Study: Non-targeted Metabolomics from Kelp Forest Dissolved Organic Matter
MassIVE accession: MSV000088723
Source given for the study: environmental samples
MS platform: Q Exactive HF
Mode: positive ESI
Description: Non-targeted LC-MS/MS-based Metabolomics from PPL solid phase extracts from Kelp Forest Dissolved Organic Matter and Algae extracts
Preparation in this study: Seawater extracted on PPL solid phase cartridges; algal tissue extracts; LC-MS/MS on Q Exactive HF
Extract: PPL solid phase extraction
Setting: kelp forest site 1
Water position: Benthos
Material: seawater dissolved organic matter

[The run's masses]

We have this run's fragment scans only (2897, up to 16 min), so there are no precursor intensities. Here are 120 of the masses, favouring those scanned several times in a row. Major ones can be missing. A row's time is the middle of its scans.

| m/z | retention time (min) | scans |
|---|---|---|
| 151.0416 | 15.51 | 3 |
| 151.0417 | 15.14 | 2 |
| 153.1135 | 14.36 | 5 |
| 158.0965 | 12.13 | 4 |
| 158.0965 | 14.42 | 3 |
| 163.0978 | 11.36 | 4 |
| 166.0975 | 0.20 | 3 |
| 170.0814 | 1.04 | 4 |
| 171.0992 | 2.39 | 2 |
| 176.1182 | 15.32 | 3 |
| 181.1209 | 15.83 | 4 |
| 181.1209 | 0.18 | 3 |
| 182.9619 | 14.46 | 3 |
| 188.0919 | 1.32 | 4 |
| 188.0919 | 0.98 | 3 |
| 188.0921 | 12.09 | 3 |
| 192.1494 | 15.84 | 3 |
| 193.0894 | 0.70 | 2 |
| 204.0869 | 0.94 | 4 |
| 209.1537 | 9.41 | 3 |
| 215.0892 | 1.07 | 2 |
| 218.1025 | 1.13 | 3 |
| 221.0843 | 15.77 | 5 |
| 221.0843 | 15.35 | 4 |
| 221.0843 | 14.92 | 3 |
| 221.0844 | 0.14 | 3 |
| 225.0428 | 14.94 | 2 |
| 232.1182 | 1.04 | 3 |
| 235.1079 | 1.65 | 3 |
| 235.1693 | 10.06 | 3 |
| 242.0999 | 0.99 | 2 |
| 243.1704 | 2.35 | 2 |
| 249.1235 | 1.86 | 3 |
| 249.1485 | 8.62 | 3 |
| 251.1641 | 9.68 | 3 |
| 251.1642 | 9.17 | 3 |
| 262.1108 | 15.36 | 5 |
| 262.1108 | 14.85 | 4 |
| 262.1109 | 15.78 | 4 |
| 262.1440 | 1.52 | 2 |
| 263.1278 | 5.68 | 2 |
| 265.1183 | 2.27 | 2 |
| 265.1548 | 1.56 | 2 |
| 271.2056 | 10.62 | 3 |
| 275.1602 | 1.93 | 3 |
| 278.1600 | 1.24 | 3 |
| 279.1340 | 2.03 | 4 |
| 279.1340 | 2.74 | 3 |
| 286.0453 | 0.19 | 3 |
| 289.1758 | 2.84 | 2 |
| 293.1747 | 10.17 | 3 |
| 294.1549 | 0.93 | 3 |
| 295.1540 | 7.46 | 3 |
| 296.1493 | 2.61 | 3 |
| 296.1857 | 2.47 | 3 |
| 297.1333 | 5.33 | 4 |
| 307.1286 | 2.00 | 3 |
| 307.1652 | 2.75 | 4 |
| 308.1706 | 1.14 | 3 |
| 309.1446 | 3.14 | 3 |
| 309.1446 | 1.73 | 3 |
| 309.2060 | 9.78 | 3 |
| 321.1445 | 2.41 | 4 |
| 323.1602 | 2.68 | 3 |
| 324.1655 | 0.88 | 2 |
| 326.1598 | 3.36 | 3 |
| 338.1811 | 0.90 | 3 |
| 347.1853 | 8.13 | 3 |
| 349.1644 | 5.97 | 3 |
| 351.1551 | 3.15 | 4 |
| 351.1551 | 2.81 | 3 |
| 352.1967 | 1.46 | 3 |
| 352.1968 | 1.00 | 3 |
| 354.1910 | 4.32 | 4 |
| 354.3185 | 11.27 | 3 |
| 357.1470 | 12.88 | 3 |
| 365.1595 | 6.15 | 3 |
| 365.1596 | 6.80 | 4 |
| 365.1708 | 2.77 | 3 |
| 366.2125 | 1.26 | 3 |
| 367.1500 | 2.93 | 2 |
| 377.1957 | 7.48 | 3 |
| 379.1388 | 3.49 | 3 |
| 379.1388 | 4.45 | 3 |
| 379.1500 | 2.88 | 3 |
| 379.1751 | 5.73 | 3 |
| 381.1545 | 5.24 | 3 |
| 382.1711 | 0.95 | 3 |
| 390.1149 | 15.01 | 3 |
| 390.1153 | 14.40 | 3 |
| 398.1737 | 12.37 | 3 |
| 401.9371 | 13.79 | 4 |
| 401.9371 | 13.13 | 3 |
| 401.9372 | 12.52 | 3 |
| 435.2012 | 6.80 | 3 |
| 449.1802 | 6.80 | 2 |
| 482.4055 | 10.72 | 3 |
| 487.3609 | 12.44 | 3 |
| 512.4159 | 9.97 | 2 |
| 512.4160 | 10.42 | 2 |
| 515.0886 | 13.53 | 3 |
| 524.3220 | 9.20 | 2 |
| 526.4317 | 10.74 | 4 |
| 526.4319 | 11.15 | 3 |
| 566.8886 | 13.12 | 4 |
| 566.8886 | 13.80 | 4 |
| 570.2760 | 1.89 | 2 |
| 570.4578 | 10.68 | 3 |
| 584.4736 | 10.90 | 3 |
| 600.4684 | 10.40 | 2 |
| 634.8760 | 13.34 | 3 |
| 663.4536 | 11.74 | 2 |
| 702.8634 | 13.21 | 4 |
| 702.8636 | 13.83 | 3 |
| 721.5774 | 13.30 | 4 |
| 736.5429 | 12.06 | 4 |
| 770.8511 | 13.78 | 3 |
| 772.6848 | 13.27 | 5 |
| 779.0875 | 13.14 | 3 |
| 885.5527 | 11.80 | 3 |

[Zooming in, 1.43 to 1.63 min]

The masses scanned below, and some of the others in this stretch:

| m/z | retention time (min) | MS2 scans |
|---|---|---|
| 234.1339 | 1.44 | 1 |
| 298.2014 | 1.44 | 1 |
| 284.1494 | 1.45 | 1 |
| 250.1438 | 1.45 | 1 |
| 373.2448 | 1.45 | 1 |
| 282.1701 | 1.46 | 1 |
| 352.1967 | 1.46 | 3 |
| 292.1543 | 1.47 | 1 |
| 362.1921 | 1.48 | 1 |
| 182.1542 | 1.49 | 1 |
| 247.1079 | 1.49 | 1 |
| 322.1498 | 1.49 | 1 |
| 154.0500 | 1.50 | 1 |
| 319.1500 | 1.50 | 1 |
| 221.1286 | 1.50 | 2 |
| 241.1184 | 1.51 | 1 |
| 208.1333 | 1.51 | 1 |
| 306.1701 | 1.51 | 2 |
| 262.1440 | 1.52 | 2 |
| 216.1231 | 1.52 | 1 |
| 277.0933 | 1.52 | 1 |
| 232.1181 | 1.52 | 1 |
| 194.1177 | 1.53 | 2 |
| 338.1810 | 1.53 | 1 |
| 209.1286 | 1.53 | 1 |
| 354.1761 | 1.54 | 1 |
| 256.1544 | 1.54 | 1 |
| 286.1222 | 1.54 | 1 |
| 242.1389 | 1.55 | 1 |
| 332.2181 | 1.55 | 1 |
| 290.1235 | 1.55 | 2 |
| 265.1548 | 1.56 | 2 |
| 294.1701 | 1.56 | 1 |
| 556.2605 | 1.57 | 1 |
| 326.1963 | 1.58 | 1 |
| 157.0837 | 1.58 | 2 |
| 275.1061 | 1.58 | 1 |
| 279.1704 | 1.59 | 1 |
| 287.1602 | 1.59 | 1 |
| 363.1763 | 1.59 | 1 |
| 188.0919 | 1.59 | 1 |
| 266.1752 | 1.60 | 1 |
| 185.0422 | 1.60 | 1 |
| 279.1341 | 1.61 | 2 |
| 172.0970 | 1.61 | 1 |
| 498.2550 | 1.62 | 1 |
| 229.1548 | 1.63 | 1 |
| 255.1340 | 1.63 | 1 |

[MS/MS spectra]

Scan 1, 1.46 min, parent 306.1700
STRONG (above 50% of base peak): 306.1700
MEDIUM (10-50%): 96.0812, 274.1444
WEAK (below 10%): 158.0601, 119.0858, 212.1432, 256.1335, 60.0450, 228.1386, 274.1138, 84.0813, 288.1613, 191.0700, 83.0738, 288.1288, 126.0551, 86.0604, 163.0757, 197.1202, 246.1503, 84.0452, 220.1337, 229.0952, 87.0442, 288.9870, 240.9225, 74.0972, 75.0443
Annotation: Likely formula C17H23NO4 ([M+H]+, ion C17H24NO4+).
Chance of each structure for C17H23NO4 [M+H]+:
- COC1CC=C2CCN3CCCC4(O)COC(=O)C=C4C23C1 (18%)
- none of these (82%)
Annotated peaks:
- 60.0450 C2H6NO+
- 74.0972 C4H12N+
- 75.0443 C3H7O2+
- 84.0452 C4H6NO+
- 84.0813 C5H10N+
- 86.0604 C4H8NO+
- 87.0442 C4H7O2+
- 96.0812 C6H10N+
- 119.0858 C9H11+
- 126.0551 C6H8NO2+
- 158.0601 C10H8NO+
- 163.0757 C10H11O2+
- 191.0700 C11H11O3+
- 212.1432 C15H18N+ (loss of C2H6O4)
- 220.1337 C13H18NO2+ (loss of C4H6O2)
- 228.1386 C15H18NO+ (loss of C2H6O3)
- 246.1503 C15H20NO2+ (loss of C2H4O2)
- 256.1335 C16H18NO2+
- 274.1444 C16H20NO3+ (loss of CH4O)
- 306.1700 C17H24NO4+ precursor

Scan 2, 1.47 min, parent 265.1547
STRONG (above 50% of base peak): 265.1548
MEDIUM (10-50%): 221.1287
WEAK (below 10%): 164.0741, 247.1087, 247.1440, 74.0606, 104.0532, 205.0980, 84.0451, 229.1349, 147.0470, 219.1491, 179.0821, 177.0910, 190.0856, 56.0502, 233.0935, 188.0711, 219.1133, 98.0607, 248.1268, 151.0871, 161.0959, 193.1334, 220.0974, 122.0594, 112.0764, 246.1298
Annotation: Likely formula C14H20N2O3 ([M+H]+, ion C14H21N2O3+).
Annotated peaks:
- 56.0502 C3H6N+
- 74.0606 C3H8NO+
- 84.0451 C4H6NO+
- 177.0910 C11H13O2+ (loss of C3H8N2O)
- 179.0821 C9H11N2O2+ (loss of C5H10O)
- 188.0711 C11H10NO2+
- 205.0980 C11H13N2O2+ (loss of C3H8O)
- 219.1133 C12H15N2O2+ (loss of C2H6O)
- 219.1491 C13H19N2O+ (loss of CH2O2)
- 221.1287 C12H17N2O2+ (loss of C2H4O)
- 229.1349 C14H17N2O+ (loss of 2 H2O)
- 247.1440 C14H19N2O2+ (loss of H2O)
- 265.1548 C14H21N2O3+ precursor

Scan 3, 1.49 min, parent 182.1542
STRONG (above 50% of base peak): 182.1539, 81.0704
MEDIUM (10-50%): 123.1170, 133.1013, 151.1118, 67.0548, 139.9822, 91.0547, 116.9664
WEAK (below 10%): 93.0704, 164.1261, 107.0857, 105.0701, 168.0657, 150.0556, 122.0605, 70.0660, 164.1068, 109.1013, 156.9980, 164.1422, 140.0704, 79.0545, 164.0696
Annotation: The ion is C11H20NO+.
Annotated peaks:
- 67.0548 C5H7+
- 70.0660 C4H8N+
- 81.0704 C6H9+
- 91.0547 C7H7+
- 93.0704 C7H9+ (loss of C4H11NO)
- 105.0701 C8H9+
- 107.0857 C8H11+ (loss of C3H9NO)
- 109.1013 C8H13+ (loss of C3H7NO)
- 123.1170 C9H15+ (loss of C2H5NO)
- 133.1013 C10H13+
- 151.1118 C10H15O+ (loss of CH5N)
- 182.1539 C11H20NO+ precursor

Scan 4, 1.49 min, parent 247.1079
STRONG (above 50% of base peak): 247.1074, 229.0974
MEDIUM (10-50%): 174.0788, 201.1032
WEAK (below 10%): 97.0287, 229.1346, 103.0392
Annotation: The ion is C13H15N2O3+.
Annotated peaks:
- 97.0287 C5H5O2+
- 174.0788 C10H10N2O+•
- 201.1032 C12H13N2O+ (loss of CH2O2)
- 229.0974 C13H13N2O2+ (loss of H2O)
- 247.1074 C13H15N2O3+ precursor

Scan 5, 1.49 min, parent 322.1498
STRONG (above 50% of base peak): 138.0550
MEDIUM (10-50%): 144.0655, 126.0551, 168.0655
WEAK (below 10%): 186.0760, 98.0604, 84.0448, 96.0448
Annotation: The ion is C13H24NO8+. Class: Organooxygen compounds.
Annotated peaks:
- 84.0448 C4H6NO+
- 96.0448 C5H6NO+
- 98.0604 C5H8NO+
- 126.0551 C6H8NO2+
- 138.0550 C7H8NO2+
- 144.0655 C6H10NO3+
- 168.0655 C8H10NO3+
- 186.0760 C8H12NO4+

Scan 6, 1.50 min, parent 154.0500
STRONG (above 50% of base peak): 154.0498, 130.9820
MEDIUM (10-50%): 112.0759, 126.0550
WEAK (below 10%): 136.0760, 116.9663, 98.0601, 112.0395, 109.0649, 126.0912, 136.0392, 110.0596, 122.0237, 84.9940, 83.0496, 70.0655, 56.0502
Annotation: Likely formula C7H7NO3 ([M+H]+, ion C7H8NO3+).

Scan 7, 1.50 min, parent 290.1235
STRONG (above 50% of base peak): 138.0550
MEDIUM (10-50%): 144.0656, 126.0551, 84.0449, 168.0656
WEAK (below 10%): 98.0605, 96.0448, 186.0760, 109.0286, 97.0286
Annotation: The ion is C12H20NO7+. Class: Organooxygen compounds.
Annotated peaks:
- 84.0449 C4H6NO+
- 96.0448 C5H6NO+
- 98.0605 C5H8NO+
- 109.0286 C6H5O2+
- 126.0551 C6H8NO2+
- 138.0550 C7H8NO2+
- 144.0656 C6H10NO3+
- 168.0656 C8H10NO3+
- 186.0760 C8H12NO4+

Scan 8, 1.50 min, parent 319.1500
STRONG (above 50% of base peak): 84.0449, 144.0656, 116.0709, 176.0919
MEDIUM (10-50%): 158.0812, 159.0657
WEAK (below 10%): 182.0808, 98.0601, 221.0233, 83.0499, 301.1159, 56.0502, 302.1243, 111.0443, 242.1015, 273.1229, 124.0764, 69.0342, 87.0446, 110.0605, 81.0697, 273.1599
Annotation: Likely formula C13H22N2O7 ([M+H]+, ion C13H23N2O7+). Class: Carboxylic acids and derivatives.
Chance of each structure for C13H22N2O7 [M+H]+:
- COC(=O)CCC(NC(=O)CCC(N)C(=O)OC)C(=O)OC (47%)
- none of these (53%)
Annotated peaks:
- 56.0502 C3H6N+
- 83.0499 C5H7O+
- 84.0449 C4H6NO+
- 98.0601 C5H8NO+
- 111.0443 C6H7O2+
- 116.0709 C5H10NO2+
- 144.0656 C6H10NO3+
- 158.0812 C7H12NO3+
- 159.0657 C7H11O4+
- 176.0919 C7H14NO4+
- 182.0808 C9H12NO3+
- 302.1243 C13H20NO7+ (loss of NH3)

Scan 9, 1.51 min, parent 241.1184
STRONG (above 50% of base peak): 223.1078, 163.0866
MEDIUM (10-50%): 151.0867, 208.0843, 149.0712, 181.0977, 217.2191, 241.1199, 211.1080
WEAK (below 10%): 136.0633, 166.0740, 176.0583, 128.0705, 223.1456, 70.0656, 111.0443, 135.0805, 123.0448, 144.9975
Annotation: Likely formula C11H16N2O4 ([M+H]+, ion C11H17N2O4+). Class: Benzene and substituted derivatives.
Annotated peaks:
- 128.0705 C6H10NO2+
- 149.0712 C8H9N2O+ (loss of C3H8O3)
- 151.0867 C8H11N2O+ (loss of C3H6O3)
- 163.0866 C9H11N2O+ (loss of C2H6O3)
- 181.0977 C9H13N2O2+ (loss of C2H4O2)
- 208.0843 C10H12N2O3+•
- 211.1080 C10H15N2O3+ (loss of CH2O)
- 223.1078 C11H15N2O3+ (loss of H2O)
- 241.1199 C11H17N2O4+ precursor

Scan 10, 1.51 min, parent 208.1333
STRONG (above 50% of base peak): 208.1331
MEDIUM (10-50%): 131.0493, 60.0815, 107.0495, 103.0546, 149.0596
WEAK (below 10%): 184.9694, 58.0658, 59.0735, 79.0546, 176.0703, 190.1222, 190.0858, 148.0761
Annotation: The ion is C12H18NO2+.
Annotated peaks:
- 58.0658 C3H8N+
- 60.0815 C3H10N+
- 79.0546 C6H7+
- 103.0546 C8H7+
- 107.0495 C7H7O+
- 131.0493 C9H7O+
- 149.0596 C9H9O2+ (loss of C3H9N)
- 208.1331 C12H18NO2+ precursor

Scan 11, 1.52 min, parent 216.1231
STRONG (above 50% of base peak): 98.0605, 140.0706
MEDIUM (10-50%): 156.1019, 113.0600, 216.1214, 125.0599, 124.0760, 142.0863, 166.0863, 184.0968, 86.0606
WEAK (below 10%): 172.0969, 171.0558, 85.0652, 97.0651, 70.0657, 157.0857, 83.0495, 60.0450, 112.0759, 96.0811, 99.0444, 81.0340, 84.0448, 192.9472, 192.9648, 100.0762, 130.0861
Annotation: The ion is C10H18NO4+.
Annotated peaks:
- 60.0450 C2H6NO+
- 70.0657 C4H8N+
- 81.0340 C5H5O+
- 83.0495 C5H7O+
- 84.0448 C4H6NO+
- 85.0652 C5H9O+
- 86.0606 C4H8NO+
- 96.0811 C6H10N+
- 97.0651 C6H9O+
- 98.0605 C5H8NO+
- 99.0444 C5H7O2+
- 112.0759 C6H10NO+
- 113.0600 C6H9O2+
- 124.0760 C7H10NO+ (loss of C3H8O3)
- 125.0599 C7H9O2+ (loss of C3H9NO2)
- 140.0706 C7H10NO2+ (loss of C3H8O2)
- 142.0863 C7H12NO2+ (loss of C3H6O2)
- 156.1019 C8H14NO2+ (loss of C2H4O2)
- 157.0857 C8H13O3+ (loss of C2H5NO)
- 166.0863 C9H12NO2+
- 172.0969 C8H14NO3+ (loss of C2H4O)
- 184.0968 C9H14NO3+ (loss of CH4O)
- 216.1214 C10H18NO4+ precursor

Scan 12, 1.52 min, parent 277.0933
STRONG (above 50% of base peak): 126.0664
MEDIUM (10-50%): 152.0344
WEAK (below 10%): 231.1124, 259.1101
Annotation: Tentative composition C12H13N4O4+.
Annotated peaks:
- 126.0664 C5H8N3O+
- 152.0344 C7H6NO3+

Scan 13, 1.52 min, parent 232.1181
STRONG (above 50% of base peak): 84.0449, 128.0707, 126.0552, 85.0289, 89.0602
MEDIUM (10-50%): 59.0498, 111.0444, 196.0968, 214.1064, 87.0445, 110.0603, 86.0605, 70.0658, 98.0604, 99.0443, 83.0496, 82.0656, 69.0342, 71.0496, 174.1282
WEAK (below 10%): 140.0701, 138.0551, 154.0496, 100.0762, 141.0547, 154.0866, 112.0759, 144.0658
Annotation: The ion is C10H18NO5+.
Annotated peaks:
- 59.0498 C3H7O+
- 69.0342 C4H5O+
- 70.0658 C4H8N+
- 71.0496 C4H7O+
- 82.0656 C5H8N+
- 83.0496 C5H7O+
- 84.0449 C4H6NO+
- 85.0289 C4H5O2+
- 86.0605 C4H8NO+
- 87.0445 C4H7O2+
- 89.0602 C4H9O2+
- 98.0604 C5H8NO+
- 99.0443 C5H7O2+
- 100.0762 C5H10NO+
- 110.0603 C6H8NO+
- 111.0444 C6H7O2+
- 112.0759 C6H10NO+
- 126.0552 C6H8NO2+
- 128.0707 C6H10NO2+
- 138.0551 C7H8NO2+
- 140.0701 C7H10NO2+ (loss of C3H8O3)
- 141.0547 C7H9O3+ (loss of C3H9NO2)
- 144.0658 C6H10NO3+ (loss of C4H8O2)
- 154.0496 C7H8NO3+
- 154.0866 C8H12NO2+ (loss of C2H6O3)
- 196.0968 C10H14NO3+ (loss of 2 H2O)

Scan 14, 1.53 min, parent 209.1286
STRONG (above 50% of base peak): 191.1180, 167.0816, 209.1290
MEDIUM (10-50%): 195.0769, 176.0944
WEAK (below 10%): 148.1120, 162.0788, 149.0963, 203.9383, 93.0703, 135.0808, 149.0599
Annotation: The ion is C11H17N2O2+.
Annotated peaks:
- 148.1120 C10H14N+ (loss of CH3NO2)
- 149.0963 C10H13O+ (loss of CH4N2O)
- 167.0816 C8H11N2O2+ (loss of C3H6)
- 176.0944 C10H12N2O+•
- 191.1180 C11H15N2O+ (loss of H2O)
- 209.1290 C11H17N2O2+ precursor

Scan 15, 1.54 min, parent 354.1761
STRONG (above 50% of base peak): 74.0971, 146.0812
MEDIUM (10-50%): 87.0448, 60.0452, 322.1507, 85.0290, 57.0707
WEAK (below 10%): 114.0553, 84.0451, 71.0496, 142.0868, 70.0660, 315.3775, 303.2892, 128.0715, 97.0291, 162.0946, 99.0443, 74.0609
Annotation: Neutral losses: CH4O to 322.1507. Fragments with one fitting formula: 146.0812 C6H12NO3+, 142.0868 C7H12NO2+, 114.0553 C5H8NO2+, 85.0290 C4H5O2+, 71.0496 C4H7O+.

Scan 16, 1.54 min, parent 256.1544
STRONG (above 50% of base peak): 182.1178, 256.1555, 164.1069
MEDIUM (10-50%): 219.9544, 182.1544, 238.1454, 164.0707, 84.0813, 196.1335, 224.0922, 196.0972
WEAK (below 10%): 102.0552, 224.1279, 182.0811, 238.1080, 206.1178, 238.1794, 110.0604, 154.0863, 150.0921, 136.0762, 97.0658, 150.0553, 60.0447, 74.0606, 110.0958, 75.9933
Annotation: The ion is C13H22NO4+.
Annotated peaks:
- 60.0447 C2H6NO+
- 74.0606 C3H8NO+
- 84.0813 C5H10N+
- 97.0658 C6H9O+
- 102.0552 C4H8NO2+
- 110.0604 C6H8NO+
- 110.0958 C7H12N+
- 136.0762 C8H10NO+
- 150.0921 C9H12NO+
- 154.0863 C8H12NO2+
- 164.1069 C10H14NO+ (loss of C3H8O3)
- 182.0811 C9H12NO3+ (loss of C4H10O)
- 182.1178 C10H16NO2+ (loss of C3H6O2)
- 182.1544 C11H20NO+ (loss of C2H2O3)
- 196.0972 C10H14NO3+ (loss of C3H8O)
- 196.1335 C11H18NO2+ (loss of C2H4O2)
- 206.1178 C12H16NO2+
- 224.1279 C12H18NO3+ (loss of CH4O)
- 256.1555 C13H22NO4+ precursor

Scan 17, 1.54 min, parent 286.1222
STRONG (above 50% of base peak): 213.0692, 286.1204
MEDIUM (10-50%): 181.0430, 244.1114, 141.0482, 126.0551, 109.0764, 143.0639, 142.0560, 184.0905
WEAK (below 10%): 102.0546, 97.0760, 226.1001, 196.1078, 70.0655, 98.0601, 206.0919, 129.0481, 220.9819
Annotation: Candidate ion formulas, none certain: C12H20N3O3S+, score 0.71. Top candidate: [M+H]+ of C12H19N3O3S. If C12H20N3O3S+: peaks explained: 244.1114 C10H18N3O2S+, 213.0692 C9H13N2O2S+, 196.1078 C9H14N3O2+, 184.0905 C8H14N3S+, 181.0430 C8H9N2OS+, 143.0639 C6H11N2S+, 141.0482 C6H9N2S+, 126.0551 C6H8NO2+, 109.0764 C6H9N2+, 102.0546 C4H8NO2+, 97.0760 C5H9N2+. Neutral losses: C2H2O to 244.1114.

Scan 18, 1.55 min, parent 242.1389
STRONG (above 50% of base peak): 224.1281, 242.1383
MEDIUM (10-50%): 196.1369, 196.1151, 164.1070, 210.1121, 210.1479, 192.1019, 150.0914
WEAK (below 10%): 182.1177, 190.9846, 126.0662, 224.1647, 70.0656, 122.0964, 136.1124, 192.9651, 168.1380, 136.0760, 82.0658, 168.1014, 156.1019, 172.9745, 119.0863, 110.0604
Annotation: Likely formula C12H19NO4 ([M+H]+, ion C12H20NO4+).
Annotated peaks:
- 70.0656 C4H8N+
- 82.0658 C5H8N+
- 122.0964 C8H12N+
- 136.0760 C8H10NO+
- 136.1124 C9H14N+
- 150.0914 C9H12NO+ (loss of C3H8O3)
- 164.1070 C10H14NO+ (loss of C2H6O3)
- 168.1380 C10H18NO+ (loss of C2H2O3)
- 182.1177 C10H16NO2+ (loss of C2H4O2)
- 192.1019 C11H14NO2+
- 210.1121 C11H16NO3+ (loss of CH4O)
- 224.1281 C12H18NO3+ (loss of H2O)
- 242.1383 C12H20NO4+ precursor

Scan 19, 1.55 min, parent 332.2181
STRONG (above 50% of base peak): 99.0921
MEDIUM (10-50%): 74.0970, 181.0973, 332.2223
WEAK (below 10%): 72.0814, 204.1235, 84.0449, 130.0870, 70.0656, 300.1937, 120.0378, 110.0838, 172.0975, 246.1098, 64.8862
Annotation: Tentative composition C15H30N3O5+.
Annotated peaks:
- 70.0656 C4H8N+
- 72.0814 C4H10N+
- 74.0970 C4H12N+
- 84.0449 C4H6NO+
- 99.0921 C5H11N2+
- 130.0870 C6H12NO2+
- 172.0975 C8H14NO3+
- 181.0973 C9H13N2O2+
- 204.1235 C9H18NO4+
- 246.1098 C9H16N3O5+ (loss of C6H14)
- 332.2223 C15H30N3O5+ precursor

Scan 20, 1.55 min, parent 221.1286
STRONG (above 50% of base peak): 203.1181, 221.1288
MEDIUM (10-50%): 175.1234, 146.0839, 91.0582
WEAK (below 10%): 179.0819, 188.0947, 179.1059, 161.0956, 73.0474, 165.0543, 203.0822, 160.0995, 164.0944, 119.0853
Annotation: Likely formula C12H16N2O2 ([M+H]+, ion C12H17N2O2+).
Annotated peaks:
- 146.0839 C9H10N2+•
- 161.0956 C11H13O+ (loss of CH4N2O)
- 175.1234 C11H15N2+ (loss of CH2O2)
- 179.0819 C9H11N2O2+ (loss of C3H6)
- 203.1181 C12H15N2O+ (loss of H2O)
- 221.1288 C12H17N2O2+ precursor

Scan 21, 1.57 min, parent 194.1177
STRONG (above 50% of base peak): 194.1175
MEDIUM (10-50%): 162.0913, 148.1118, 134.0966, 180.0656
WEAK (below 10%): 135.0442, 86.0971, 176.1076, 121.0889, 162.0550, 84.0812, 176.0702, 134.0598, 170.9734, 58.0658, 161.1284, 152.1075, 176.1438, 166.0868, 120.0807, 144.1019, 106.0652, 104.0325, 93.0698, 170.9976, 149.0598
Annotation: The ion is C11H16NO2+.
Annotated peaks:
- 58.0658 C3H8N+
- 84.0812 C5H10N+
- 86.0971 C5H12N+
- 93.0698 C7H9+
- 106.0652 C7H8N+ (loss of C4H8O2)
- 120.0807 C8H10N+ (loss of C3H6O2)
- 121.0889 C8H11N+•
- 134.0598 C8H8NO+ (loss of C3H8O)
- 134.0966 C9H12N+ (loss of C2H4O2)
- 135.0442 C8H7O2+ (loss of C3H9N)
- 144.1019 C7H14NO2+ (loss of C4H2)
- 148.1118 C10H14N+ (loss of CH2O2)
- 149.0598 C9H9O2+ (loss of C2H7N)
- 152.1075 C9H14NO+ (loss of C2H2O)
- 162.0913 C10H12NO+ (loss of CH4O)
- 166.0868 C9H12NO2+ (loss of C2H4)
- 176.1076 C11H14NO+ (loss of H2O)
- 194.1175 C11H16NO2+ precursor

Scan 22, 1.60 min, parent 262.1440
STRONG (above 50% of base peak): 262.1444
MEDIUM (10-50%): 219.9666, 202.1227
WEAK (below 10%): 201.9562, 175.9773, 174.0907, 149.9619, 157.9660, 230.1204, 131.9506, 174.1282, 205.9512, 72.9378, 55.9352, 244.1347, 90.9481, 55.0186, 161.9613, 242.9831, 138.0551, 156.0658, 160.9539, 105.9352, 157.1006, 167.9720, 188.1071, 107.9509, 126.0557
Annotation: Tentative composition C15H20NO3+.

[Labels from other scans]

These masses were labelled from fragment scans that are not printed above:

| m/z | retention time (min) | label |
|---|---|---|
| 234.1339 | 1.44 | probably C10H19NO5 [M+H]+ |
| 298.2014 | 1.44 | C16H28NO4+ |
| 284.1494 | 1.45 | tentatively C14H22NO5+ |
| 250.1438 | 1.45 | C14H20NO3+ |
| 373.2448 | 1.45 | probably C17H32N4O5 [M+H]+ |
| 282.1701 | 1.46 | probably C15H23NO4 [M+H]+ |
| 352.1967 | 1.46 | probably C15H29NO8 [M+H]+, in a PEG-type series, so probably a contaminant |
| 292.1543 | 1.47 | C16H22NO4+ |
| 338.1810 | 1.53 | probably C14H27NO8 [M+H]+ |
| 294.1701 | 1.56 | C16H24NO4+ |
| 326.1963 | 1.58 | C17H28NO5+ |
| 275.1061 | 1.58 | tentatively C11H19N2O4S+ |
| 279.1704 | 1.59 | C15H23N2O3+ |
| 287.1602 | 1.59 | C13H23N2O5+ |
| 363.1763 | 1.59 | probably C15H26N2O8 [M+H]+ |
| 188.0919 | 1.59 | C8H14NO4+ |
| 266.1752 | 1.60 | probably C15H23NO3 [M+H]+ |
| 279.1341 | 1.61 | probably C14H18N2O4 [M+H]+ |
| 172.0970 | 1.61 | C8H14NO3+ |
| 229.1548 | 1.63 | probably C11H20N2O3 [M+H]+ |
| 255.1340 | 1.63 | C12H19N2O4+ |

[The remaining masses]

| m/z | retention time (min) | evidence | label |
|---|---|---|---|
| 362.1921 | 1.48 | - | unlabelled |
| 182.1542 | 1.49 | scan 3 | C11H20NO+ |
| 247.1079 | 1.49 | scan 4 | C13H15N2O3+ |
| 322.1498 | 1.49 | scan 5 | C13H24NO8+ |
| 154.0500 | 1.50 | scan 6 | probably C7H7NO3 [M+H]+ |
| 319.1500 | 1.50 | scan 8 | probably C13H22N2O7 [M+H]+ |
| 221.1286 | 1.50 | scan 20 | probably C12H16N2O2 [M+H]+ |
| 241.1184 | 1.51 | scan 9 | probably C11H16N2O4 [M+H]+ |
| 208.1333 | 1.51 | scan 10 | C12H18NO2+ |
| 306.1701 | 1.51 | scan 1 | probably C17H23NO4 [M+H]+ |
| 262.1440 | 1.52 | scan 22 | tentatively C15H20NO3+ |
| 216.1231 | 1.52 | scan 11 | C10H18NO4+ |
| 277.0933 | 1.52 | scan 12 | tentatively C12H13N4O4+ |
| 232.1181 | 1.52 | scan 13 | C10H18NO5+ |
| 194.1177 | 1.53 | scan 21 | C11H16NO2+ |
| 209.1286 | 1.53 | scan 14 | C11H17N2O2+ |
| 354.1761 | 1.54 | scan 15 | unlabelled |
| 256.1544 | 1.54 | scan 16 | C13H22NO4+ |
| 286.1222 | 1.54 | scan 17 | unlabelled |
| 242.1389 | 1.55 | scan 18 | probably C12H19NO4 [M+H]+ |
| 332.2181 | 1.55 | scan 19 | tentatively C15H30N3O5+ |
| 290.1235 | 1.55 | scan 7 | C12H20NO7+ |
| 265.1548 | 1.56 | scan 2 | probably C14H20N2O3 [M+H]+ |
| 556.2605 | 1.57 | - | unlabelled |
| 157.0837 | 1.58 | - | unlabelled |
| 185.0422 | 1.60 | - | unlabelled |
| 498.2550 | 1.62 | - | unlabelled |